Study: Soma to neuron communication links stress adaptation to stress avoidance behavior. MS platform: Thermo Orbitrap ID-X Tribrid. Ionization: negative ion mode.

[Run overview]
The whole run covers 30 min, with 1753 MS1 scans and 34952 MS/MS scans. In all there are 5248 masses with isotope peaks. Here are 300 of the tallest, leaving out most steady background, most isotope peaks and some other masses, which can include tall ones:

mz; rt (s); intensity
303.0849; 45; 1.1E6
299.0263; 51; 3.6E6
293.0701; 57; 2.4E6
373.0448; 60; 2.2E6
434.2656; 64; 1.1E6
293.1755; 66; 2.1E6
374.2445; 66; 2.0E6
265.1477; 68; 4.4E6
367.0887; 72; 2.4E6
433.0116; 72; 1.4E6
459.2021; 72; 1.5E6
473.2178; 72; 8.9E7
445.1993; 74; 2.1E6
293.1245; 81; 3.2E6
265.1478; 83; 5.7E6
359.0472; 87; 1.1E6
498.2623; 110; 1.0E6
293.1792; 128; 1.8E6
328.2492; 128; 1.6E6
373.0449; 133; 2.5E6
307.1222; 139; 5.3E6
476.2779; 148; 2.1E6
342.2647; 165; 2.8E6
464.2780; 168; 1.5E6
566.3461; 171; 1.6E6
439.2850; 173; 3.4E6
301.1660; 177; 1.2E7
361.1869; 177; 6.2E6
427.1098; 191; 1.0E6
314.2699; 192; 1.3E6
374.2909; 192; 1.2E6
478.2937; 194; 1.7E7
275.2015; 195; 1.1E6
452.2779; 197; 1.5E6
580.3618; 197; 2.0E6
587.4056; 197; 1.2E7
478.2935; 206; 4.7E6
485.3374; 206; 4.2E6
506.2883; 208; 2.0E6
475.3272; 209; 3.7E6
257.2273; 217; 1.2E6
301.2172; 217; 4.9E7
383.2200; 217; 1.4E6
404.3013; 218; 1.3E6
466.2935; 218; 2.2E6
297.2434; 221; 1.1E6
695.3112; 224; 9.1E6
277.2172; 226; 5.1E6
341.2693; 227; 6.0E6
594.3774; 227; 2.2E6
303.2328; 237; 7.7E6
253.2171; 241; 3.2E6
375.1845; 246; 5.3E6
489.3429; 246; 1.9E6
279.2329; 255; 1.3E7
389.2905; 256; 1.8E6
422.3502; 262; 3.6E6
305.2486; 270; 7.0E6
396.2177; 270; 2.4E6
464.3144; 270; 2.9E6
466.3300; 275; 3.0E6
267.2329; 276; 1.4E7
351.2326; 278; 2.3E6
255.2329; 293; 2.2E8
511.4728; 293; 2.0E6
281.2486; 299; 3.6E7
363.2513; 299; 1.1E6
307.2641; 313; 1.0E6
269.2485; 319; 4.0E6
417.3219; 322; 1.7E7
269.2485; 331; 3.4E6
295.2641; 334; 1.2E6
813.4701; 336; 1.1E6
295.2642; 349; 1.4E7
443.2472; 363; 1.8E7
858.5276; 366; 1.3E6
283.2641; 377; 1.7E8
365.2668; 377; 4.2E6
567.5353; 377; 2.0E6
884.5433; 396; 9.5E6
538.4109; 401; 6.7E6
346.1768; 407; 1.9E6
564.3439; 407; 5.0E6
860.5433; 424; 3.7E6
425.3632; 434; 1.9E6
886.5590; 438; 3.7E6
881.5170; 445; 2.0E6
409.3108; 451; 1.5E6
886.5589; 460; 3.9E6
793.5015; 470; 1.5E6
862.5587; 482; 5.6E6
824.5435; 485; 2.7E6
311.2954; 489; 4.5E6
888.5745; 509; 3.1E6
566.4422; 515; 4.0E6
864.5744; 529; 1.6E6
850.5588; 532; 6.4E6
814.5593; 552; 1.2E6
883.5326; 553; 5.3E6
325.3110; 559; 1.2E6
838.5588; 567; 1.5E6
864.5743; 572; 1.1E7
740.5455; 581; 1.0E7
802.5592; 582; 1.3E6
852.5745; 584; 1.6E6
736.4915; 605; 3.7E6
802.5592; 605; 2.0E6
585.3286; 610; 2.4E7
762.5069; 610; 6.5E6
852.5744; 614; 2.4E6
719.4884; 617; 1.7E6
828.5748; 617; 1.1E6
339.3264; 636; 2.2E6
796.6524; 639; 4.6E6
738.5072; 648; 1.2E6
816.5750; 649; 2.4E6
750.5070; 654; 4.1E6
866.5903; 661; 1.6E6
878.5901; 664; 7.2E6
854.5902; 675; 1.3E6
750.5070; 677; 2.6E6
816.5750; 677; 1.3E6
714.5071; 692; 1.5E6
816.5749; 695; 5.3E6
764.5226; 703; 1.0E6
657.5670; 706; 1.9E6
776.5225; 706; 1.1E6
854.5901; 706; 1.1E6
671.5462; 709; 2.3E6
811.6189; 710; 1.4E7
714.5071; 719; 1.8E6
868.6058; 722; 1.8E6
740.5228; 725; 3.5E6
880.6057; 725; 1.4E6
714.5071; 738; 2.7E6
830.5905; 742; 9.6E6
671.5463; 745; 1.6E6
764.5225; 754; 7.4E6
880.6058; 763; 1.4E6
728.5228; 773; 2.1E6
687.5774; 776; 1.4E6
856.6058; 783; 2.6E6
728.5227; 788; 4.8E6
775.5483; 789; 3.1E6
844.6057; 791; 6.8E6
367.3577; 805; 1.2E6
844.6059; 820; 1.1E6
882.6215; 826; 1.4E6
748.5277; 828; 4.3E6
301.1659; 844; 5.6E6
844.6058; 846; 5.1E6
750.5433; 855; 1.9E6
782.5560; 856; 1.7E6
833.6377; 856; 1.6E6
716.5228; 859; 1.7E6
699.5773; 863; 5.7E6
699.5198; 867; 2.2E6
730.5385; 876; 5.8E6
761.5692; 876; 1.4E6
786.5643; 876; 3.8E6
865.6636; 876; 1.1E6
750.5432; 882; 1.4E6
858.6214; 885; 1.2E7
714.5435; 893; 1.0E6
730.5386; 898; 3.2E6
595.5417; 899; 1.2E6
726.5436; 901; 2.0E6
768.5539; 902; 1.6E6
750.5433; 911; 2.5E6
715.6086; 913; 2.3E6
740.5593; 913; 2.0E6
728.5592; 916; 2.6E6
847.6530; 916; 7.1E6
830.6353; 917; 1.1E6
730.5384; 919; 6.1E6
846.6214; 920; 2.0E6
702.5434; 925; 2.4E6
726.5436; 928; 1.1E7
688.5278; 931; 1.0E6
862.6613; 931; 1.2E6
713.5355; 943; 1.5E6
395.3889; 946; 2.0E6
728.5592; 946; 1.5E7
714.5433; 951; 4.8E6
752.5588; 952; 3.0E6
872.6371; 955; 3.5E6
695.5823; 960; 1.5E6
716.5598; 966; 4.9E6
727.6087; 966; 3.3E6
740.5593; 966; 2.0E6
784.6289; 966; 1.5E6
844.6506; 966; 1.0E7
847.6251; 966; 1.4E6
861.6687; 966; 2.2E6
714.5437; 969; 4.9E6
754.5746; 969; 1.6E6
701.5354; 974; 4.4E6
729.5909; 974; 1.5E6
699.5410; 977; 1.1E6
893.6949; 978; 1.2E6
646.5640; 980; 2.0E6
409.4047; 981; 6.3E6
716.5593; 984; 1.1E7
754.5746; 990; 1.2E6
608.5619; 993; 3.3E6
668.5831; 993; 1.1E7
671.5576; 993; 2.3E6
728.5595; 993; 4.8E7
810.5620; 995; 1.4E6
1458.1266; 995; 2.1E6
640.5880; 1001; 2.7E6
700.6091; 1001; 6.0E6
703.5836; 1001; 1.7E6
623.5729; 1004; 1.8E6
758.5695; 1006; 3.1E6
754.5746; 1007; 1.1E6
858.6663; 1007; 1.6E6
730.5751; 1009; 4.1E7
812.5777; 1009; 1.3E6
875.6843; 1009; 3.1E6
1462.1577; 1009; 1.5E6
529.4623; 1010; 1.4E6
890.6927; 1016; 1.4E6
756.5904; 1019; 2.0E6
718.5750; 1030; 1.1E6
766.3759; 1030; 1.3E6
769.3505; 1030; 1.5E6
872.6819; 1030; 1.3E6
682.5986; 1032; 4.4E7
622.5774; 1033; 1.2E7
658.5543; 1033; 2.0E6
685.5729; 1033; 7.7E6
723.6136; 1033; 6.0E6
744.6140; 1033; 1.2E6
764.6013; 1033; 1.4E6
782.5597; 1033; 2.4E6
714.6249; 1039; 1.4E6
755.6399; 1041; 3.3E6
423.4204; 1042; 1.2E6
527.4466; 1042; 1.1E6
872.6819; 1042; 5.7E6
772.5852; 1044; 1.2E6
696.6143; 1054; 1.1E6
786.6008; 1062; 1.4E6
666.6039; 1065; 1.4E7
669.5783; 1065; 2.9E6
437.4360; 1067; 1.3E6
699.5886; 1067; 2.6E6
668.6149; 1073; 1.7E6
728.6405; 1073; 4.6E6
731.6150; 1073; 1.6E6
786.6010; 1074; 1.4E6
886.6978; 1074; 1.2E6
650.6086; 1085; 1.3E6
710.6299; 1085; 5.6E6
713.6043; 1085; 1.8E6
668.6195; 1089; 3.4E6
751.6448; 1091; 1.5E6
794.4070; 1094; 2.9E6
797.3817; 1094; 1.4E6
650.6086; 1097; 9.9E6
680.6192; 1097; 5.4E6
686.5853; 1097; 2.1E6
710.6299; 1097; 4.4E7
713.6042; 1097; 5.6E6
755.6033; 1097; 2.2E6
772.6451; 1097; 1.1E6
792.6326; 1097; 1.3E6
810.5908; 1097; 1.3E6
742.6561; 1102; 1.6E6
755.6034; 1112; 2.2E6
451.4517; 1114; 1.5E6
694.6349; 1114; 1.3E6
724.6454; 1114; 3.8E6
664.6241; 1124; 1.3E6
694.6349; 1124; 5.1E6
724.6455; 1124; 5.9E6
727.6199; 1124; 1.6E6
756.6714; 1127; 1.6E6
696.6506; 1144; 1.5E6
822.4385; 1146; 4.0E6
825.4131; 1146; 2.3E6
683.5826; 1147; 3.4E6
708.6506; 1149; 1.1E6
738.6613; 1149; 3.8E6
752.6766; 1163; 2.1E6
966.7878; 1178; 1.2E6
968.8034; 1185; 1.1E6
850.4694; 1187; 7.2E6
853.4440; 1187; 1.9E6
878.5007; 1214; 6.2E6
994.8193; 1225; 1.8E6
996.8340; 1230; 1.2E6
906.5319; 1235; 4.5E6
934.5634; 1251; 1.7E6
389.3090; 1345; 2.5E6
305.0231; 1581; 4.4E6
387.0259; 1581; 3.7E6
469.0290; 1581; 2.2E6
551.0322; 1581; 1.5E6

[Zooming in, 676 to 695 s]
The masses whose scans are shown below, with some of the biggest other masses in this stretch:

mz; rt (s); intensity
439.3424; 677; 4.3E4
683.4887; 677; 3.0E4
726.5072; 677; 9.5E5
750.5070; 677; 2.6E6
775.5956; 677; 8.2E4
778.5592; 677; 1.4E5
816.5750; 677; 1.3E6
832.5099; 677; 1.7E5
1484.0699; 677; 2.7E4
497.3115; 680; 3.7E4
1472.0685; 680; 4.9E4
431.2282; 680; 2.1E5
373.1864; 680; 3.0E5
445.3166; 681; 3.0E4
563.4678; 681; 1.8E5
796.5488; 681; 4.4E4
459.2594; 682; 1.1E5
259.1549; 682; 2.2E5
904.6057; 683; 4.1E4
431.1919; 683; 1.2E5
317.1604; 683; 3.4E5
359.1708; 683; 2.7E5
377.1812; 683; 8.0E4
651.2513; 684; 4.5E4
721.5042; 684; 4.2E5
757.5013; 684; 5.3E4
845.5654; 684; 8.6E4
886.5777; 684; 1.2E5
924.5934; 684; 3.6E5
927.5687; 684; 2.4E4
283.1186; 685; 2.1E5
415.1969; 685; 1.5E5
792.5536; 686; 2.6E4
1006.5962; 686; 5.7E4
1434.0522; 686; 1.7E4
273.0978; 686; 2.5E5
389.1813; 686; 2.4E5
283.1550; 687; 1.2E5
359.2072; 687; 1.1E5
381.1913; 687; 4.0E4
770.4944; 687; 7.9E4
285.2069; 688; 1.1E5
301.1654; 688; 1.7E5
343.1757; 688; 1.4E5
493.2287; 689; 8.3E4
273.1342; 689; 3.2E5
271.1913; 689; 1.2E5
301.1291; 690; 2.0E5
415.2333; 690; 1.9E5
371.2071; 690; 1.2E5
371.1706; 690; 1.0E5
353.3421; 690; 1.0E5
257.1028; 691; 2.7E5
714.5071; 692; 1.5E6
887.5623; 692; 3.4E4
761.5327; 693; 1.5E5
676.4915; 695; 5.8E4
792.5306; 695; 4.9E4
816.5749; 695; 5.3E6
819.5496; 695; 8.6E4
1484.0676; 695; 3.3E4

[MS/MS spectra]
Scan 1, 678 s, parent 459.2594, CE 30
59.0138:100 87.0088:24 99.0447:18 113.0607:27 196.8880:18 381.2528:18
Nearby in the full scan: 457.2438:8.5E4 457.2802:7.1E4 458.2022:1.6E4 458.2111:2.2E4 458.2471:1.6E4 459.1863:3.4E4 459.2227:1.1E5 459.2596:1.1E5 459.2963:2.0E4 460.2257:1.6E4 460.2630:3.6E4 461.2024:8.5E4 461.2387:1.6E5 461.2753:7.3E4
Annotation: Tentative composition C23H39O9-. Confidence 0.58. The spectrum may be mixed.
Peak assignments: 113.0607 C6H9O2-; 99.0447 C5H7O2-; 87.0088 C3H3O3-; 59.0138 C2H3O2-

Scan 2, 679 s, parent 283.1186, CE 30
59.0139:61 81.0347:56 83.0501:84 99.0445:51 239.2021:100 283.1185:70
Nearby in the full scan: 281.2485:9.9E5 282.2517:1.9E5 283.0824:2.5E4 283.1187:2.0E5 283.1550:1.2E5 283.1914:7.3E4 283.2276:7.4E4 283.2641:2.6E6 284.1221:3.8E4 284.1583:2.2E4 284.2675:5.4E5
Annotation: Ion formula C14H19O6-; adduct and structure open. This scan alone may not settle the call. Confidence 0.95. The spectrum may be mixed.
Peak assignments: 283.1185 C14H19O6- precursor; 99.0445 C5H7O2-; 83.0501 C5H7O-; 81.0347 C5H5O-; 59.0139 C2H3O2-

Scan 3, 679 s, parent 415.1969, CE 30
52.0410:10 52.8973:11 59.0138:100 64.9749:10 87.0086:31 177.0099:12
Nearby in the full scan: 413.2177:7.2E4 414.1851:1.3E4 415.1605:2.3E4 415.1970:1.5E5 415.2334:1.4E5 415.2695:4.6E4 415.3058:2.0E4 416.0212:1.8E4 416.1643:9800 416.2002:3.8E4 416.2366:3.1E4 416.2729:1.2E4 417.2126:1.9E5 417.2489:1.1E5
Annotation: Ion formula C20H31O9-; adduct and structure open. This scan alone may not settle the call. Confidence 0.96. The spectrum may be mixed.
Peak assignments: 87.0086 C3H3O3-; 59.0138 C2H3O2-

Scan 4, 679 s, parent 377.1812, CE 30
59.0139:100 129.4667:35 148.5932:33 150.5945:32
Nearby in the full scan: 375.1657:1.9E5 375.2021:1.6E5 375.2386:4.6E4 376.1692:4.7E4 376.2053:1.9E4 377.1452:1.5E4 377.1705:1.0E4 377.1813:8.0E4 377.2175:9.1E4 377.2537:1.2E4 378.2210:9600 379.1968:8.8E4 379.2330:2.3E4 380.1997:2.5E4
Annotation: Ion formula C17H29O9-; adduct and structure open. This scan alone may not settle the call. Some main peaks are unassigned, so the spectrum may be mixed. The spectrum may be mixed.

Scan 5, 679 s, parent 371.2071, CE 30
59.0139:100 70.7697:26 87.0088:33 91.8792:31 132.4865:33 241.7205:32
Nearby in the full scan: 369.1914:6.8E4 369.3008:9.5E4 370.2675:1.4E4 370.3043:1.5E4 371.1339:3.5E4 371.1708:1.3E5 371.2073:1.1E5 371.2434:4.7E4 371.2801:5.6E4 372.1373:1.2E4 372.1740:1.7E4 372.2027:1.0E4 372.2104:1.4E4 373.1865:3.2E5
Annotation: Ion formula C19H31O7-; adduct and structure open. Confidence 0.94. The spectrum may be mixed.
Peak assignments: 87.0088 C3H3O3-; 59.0139 C2H3O2-

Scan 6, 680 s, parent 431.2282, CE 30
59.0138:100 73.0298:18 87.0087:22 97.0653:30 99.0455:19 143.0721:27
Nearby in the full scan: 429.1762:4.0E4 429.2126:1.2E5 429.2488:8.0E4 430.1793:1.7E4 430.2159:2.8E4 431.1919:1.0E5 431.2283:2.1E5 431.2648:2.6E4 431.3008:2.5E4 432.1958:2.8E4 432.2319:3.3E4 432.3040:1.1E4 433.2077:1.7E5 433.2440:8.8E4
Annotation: Tentative composition C21H35O9-. Confidence 0.85.
Peak assignments: 143.0721 C7H11O3-; 99.0455 C5H7O2-; 97.0653 C6H9O-; 87.0087 C3H3O3-; 73.0298 C3H5O2-; 59.0138 C2H3O2-

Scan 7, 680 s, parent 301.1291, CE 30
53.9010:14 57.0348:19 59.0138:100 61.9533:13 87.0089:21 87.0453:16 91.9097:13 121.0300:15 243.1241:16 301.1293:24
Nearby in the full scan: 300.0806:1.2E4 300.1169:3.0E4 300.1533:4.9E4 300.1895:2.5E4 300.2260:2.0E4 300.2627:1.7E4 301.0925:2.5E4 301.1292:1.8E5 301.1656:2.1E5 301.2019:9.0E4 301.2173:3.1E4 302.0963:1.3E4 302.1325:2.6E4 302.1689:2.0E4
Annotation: Tentative composition C14H21O7-. Confidence 0.57. The spectrum may be mixed.
Peak assignments: 301.1293 C14H21O7- precursor; 243.1241 C12H19O5- loss of C2H2O2; 121.0300 C7H5O2-; 87.0453 C4H7O2-; 87.0089 C3H3O3-; 59.0138 C2H3O2-; 57.0348 C3H5O-

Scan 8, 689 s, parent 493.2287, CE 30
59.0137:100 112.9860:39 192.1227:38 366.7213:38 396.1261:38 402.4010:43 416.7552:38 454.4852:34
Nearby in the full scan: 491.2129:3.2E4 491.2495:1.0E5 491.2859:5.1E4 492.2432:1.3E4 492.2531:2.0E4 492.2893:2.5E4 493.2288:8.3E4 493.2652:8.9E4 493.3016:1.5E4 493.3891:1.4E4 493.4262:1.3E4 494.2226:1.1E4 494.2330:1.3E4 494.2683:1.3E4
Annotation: Tentative composition C22H37O12-. This ion alone may not settle the call. Some main peaks are unassigned, so the spectrum may be mixed. The spectrum may be mixed.

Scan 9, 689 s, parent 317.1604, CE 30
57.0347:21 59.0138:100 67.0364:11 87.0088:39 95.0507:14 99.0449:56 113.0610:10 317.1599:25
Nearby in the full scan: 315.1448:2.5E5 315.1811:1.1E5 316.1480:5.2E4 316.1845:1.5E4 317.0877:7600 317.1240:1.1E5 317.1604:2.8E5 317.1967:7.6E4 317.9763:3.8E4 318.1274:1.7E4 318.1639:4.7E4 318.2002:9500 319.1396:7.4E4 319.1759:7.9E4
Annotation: Ion formula C15H25O7-; adduct and structure open. Confidence 0.92.
Peak assignments: 317.1599 C15H25O7- precursor; 113.0610 C6H9O2-; 99.0449 C5H7O2-; 95.0507 C6H7O-; 87.0088 C3H3O3-; 59.0138 C2H3O2-; 57.0347 C3H5O-

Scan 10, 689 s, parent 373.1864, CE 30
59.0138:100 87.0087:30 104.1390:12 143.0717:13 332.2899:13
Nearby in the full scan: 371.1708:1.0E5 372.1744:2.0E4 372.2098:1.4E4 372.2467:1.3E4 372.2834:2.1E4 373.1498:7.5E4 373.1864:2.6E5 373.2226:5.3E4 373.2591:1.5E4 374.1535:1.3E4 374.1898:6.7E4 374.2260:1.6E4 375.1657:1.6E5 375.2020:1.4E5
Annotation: Ion formula C18H29O8-; adduct and structure open. Confidence 0.94.
Peak assignments: 143.0717 C7H11O3-; 87.0087 C3H3O3-; 59.0138 C2H3O2-

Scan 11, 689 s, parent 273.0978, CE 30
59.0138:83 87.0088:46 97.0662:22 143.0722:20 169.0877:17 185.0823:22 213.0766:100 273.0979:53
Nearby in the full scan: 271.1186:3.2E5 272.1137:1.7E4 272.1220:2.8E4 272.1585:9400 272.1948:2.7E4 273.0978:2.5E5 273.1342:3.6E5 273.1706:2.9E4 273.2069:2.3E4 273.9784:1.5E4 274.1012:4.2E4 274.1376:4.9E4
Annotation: Ion formula C12H17O7-; adduct and structure open. Confidence 0.99.
Peak assignments: 273.0979 C12H17O7- precursor; 213.0766 C10H13O5- loss of C2H4O2; 185.0823 C9H13O4- loss of C3H4O3; 169.0877 C9H13O3-; 143.0722 C7H11O3-; 97.0662 C6H9O-; 87.0088 C3H3O3-; 59.0138 C2H3O2-

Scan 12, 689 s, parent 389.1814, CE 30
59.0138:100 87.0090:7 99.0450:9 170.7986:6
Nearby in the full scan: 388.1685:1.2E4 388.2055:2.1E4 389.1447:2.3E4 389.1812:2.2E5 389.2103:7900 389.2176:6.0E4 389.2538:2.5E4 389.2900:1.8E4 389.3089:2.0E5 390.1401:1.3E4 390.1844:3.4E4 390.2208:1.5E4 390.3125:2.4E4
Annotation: Ion formula C18H29O9-; adduct and structure open. Confidence 0.98.
Peak assignments: 99.0450 C5H7O2-; 87.0090 C3H3O3-; 59.0138 C2H3O2-

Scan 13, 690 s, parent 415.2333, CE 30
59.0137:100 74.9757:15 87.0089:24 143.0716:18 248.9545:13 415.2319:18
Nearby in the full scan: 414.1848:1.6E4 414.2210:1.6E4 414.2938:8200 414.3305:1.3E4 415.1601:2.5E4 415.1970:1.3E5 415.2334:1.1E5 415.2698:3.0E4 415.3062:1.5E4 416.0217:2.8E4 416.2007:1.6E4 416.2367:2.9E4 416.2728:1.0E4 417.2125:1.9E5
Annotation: Ion formula C21H35O8-; adduct and structure open. Confidence 0.90.
Peak assignments: 415.2319 C21H35O8- precursor; 143.0716 C7H11O3-; 87.0089 C3H3O3-; 59.0137 C2H3O2-

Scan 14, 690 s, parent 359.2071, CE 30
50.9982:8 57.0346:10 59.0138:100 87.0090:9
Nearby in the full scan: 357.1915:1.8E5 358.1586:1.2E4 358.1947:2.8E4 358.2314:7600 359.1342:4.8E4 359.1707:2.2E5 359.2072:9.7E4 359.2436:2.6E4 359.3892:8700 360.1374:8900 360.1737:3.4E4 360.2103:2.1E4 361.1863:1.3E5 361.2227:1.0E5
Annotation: Ion formula C18H31O7-; adduct and structure open. Confidence 0.98.
Peak assignments: 87.0090 C3H3O3-; 59.0138 C2H3O2-; 57.0346 C3H5O-

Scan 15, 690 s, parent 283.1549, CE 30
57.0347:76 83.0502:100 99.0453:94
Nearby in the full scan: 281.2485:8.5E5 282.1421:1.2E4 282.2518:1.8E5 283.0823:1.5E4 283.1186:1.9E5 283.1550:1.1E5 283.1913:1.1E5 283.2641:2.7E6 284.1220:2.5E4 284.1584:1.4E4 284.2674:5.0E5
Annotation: Ion formula C15H23O5-; adduct and structure open. Confidence 0.94.
Peak assignments: 99.0453 C5H7O2-; 83.0502 C5H7O-; 57.0347 C3H5O-

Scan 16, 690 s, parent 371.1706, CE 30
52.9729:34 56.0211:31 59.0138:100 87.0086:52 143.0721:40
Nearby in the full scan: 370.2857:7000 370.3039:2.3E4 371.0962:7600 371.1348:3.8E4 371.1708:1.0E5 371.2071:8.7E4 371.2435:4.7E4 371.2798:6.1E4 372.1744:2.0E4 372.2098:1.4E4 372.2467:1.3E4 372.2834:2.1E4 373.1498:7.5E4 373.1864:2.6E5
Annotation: Ion formula C18H27O8-; adduct and structure open. Confidence 0.95.
Peak assignments: 143.0721 C7H11O3-; 87.0086 C3H3O3-; 59.0138 C2H3O2-

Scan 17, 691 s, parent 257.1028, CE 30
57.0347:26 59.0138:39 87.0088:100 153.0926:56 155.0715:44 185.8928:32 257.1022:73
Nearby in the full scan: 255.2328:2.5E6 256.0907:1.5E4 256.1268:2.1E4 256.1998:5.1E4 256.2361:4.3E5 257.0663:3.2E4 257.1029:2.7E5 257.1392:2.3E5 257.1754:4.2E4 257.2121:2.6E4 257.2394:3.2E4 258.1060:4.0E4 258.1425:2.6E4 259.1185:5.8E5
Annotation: Ion formula C12H17O6-; adduct and structure open. Confidence 0.99.
Peak assignments: 257.1022 C12H17O6- precursor; 155.0715 C8H11O3-; 153.0926 C9H13O2-; 87.0088 C3H3O3-; 59.0138 C2H3O2-; 57.0347 C3H5O-

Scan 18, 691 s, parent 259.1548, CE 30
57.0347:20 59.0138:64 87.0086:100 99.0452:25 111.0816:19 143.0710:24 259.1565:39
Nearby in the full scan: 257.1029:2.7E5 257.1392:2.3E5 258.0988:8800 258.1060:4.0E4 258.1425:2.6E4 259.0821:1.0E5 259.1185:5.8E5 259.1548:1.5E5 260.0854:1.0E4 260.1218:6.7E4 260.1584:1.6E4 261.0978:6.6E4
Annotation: Ion formula C13H23O5-; adduct and structure open. Confidence 1.00.
Peak assignments: 259.1565 C13H23O5- precursor; 143.0710 C7H11O3-; 111.0816 C7H11O-; 99.0452 C5H7O2-; 87.0086 C3H3O3-; 59.0138 C2H3O2-; 57.0347 C3H5O-

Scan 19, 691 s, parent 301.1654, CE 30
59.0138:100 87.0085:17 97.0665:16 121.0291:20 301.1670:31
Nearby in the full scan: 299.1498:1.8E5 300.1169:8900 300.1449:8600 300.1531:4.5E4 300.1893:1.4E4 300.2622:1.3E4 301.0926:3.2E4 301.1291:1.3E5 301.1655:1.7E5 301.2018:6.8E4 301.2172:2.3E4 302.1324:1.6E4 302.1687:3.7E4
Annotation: Ion formula C15H25O6-; adduct and structure open. Confidence 0.99.
Peak assignments: 301.1670 C15H25O6- precursor; 121.0291 C7H5O2-; 97.0665 C6H9O-; 87.0085 C3H3O3-; 59.0138 C2H3O2-

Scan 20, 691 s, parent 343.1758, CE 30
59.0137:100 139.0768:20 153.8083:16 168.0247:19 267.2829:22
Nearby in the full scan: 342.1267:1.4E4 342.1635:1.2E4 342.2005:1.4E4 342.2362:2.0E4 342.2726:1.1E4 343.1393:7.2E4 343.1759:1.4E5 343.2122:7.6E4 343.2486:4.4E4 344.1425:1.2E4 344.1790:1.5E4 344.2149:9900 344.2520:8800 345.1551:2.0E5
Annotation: Ion formula C17H27O7-; adduct and structure open. Confidence 0.93.
Peak assignments: 139.0768 C8H11O2-; 59.0137 C2H3O2-

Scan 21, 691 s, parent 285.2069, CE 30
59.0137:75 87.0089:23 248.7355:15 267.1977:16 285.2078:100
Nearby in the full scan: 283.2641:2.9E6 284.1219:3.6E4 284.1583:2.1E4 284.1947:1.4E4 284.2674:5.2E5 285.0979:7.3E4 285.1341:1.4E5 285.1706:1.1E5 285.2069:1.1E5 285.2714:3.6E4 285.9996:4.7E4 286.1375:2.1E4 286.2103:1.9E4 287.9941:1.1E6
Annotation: Ion formula C16H29O4-; adduct and structure open. Confidence 1.00.
Peak assignments: 285.2078 C16H29O4- precursor; 87.0089 C3H3O3-; 59.0137 C2H3O2-

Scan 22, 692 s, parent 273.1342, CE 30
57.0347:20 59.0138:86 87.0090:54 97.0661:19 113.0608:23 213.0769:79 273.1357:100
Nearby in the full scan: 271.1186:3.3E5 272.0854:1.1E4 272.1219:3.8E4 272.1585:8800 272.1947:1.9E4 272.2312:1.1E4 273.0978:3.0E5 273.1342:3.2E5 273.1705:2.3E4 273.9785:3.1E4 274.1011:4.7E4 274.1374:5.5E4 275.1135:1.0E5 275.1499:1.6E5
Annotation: Ion formula C13H21O6-; adduct and structure open. Confidence 1.00.
Peak assignments: 273.1357 C13H21O6- precursor; 213.0769 C10H13O5- loss of C3H8O; 113.0608 C6H9O2-; 97.0661 C6H9O-; 87.0090 C3H3O3-; 59.0138 C2H3O2-; 57.0347 C3H5O-

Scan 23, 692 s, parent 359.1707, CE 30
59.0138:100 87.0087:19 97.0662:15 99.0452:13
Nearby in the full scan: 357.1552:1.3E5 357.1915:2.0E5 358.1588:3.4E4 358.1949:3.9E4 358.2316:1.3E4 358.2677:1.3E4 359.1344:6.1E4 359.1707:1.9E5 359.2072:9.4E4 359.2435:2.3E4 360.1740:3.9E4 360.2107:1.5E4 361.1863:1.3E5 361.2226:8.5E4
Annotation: Ion formula C17H27O8-; adduct and structure open. Confidence 0.97.
Peak assignments: 99.0452 C5H7O2-; 97.0662 C6H9O-; 87.0087 C3H3O3-; 59.0138 C2H3O2-

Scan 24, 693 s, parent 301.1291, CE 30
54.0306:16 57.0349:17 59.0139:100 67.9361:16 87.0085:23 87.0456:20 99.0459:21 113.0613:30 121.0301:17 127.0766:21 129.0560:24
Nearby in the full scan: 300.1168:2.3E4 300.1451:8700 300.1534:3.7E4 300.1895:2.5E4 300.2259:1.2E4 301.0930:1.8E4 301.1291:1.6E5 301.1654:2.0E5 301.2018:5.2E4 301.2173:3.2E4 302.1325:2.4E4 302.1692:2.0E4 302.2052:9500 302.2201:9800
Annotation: Ion formula C14H21O7-; adduct and structure open. Confidence 0.99.
Peak assignments: 129.0560 C6H9O3-; 127.0766 C7H11O2-; 121.0301 C7H5O2-; 113.0613 C6H9O2-; 99.0459 C5H7O2-; 87.0456 C4H7O2-; 87.0085 C3H3O3-; 59.0139 C2H3O2-; 57.0349 C3H5O-

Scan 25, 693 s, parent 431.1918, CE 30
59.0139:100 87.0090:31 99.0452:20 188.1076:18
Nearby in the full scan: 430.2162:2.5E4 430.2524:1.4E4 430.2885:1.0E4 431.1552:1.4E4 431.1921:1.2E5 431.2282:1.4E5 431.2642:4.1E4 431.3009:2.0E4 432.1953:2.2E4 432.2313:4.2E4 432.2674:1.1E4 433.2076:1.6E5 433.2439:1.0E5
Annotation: Ion formula C20H31O10-; adduct and structure open. Confidence 0.94.
Peak assignments: 99.0452 C5H7O2-; 87.0090 C3H3O3-; 59.0139 C2H3O2-

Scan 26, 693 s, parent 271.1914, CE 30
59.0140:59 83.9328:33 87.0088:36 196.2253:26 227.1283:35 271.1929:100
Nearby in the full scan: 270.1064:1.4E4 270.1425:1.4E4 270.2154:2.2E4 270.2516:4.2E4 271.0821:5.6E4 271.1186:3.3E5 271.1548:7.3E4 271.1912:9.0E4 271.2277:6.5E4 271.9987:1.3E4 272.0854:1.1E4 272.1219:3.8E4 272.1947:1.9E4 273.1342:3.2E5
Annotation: Ion formula C15H27O4-; adduct and structure open. Confidence 0.90.
Peak assignments: 271.1929 C15H27O4- precursor; 227.1283 C12H19O4- loss of C3H8; 87.0088 C3H3O3-; 59.0140 C2H3O2-

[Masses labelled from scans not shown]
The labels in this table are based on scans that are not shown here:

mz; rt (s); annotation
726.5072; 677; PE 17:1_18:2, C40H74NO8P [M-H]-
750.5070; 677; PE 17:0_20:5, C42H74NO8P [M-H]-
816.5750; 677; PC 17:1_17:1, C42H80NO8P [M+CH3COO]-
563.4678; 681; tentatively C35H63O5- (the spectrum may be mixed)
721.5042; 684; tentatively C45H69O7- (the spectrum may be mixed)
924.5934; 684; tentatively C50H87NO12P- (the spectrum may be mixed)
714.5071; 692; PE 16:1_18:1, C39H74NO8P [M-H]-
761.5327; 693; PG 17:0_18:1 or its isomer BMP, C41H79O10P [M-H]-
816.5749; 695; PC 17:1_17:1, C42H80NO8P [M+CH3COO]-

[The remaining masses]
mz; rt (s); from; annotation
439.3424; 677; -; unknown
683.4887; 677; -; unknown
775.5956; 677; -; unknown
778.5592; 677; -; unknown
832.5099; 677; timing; probably [M-H+CH3COONa]- of the molecule that gives 750.5070 (PE 17:0_20:5)
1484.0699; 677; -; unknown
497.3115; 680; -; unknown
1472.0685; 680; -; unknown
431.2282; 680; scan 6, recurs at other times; tentatively C21H35O9- (perhaps background, or a peak's tail)
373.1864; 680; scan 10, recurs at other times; C18H29O8- (perhaps background, or a peak's tail)
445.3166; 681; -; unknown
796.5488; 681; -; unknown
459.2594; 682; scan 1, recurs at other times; tentatively C23H39O9- (the spectrum may be mixed) (perhaps background, or a peak's tail)
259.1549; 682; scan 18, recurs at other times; C13H23O5- (perhaps background, or a peak's tail)
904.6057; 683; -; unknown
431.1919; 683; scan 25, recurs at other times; C20H31O10- (perhaps background, or a peak's tail)
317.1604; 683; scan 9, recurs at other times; C15H25O7- (perhaps background, or a peak's tail)
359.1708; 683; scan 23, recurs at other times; C17H27O8- (perhaps background, or a peak's tail)
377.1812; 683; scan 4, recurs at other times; probably C17H29O9- (the spectrum may be mixed) (perhaps background, or a peak's tail)
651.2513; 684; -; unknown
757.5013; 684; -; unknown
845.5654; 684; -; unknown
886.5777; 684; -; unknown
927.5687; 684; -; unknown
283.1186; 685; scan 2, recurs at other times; probably C14H19O6- (the spectrum may be mixed) (perhaps background, or a peak's tail)
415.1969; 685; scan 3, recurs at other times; probably C20H31O9- (the spectrum may be mixed) (perhaps background, or a peak's tail)
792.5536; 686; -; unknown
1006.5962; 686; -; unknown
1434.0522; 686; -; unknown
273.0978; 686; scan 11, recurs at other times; C12H17O7- (perhaps background, or a peak's tail)
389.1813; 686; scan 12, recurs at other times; C18H29O9- (perhaps background, or a peak's tail)
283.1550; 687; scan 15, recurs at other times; C15H23O5- (perhaps background, or a peak's tail)
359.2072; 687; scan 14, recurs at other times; C18H31O7- (perhaps background, or a peak's tail)
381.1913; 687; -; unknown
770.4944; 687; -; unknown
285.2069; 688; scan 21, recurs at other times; C16H29O4- (perhaps background, or a peak's tail)
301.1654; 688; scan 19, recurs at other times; C15H25O6- (perhaps background, or a peak's tail)
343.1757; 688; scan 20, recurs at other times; C17H27O7- (perhaps background, or a peak's tail)
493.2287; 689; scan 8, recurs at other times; tentatively C22H37O12- (the spectrum may be mixed) (perhaps background, or a peak's tail)
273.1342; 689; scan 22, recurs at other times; C13H21O6- (perhaps background, or a peak's tail)
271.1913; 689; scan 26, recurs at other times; C15H27O4- (perhaps background, or a peak's tail)
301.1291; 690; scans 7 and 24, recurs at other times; tentatively C14H21O7- (the spectrum may be mixed) (perhaps background, or a peak's tail)
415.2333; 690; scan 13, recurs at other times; C21H35O8- (perhaps background, or a peak's tail)
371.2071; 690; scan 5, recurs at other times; C19H31O7- (the spectrum may be mixed) (perhaps background, or a peak's tail)
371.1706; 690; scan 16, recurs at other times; C18H27O8- (perhaps background, or a peak's tail)
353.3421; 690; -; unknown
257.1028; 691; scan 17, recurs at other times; C12H17O6- (perhaps background, or a peak's tail)
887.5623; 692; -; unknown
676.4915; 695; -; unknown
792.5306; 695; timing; probably [M+Cl]- of the molecule that gives 816.5749 (PC 17:1_17:1)
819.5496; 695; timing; probably [M+NO3]- of the molecule that gives 816.5749 (PC 17:1_17:1)
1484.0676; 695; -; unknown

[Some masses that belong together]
- At 677 s, 2 masses probably come from one molecule, PE 17:0_20:5 (C42H74NO8P): 750.5070 [M-H]- and 832.5099 [M-H+CH3COONa]-.
- At 695 s, 3 masses probably come from one molecule, PC 17:1_17:1 (C42H80NO8P): 816.5749 [M+CH3COO]-, 792.5306 [M+Cl]- and 819.5496 [M+NO3]-.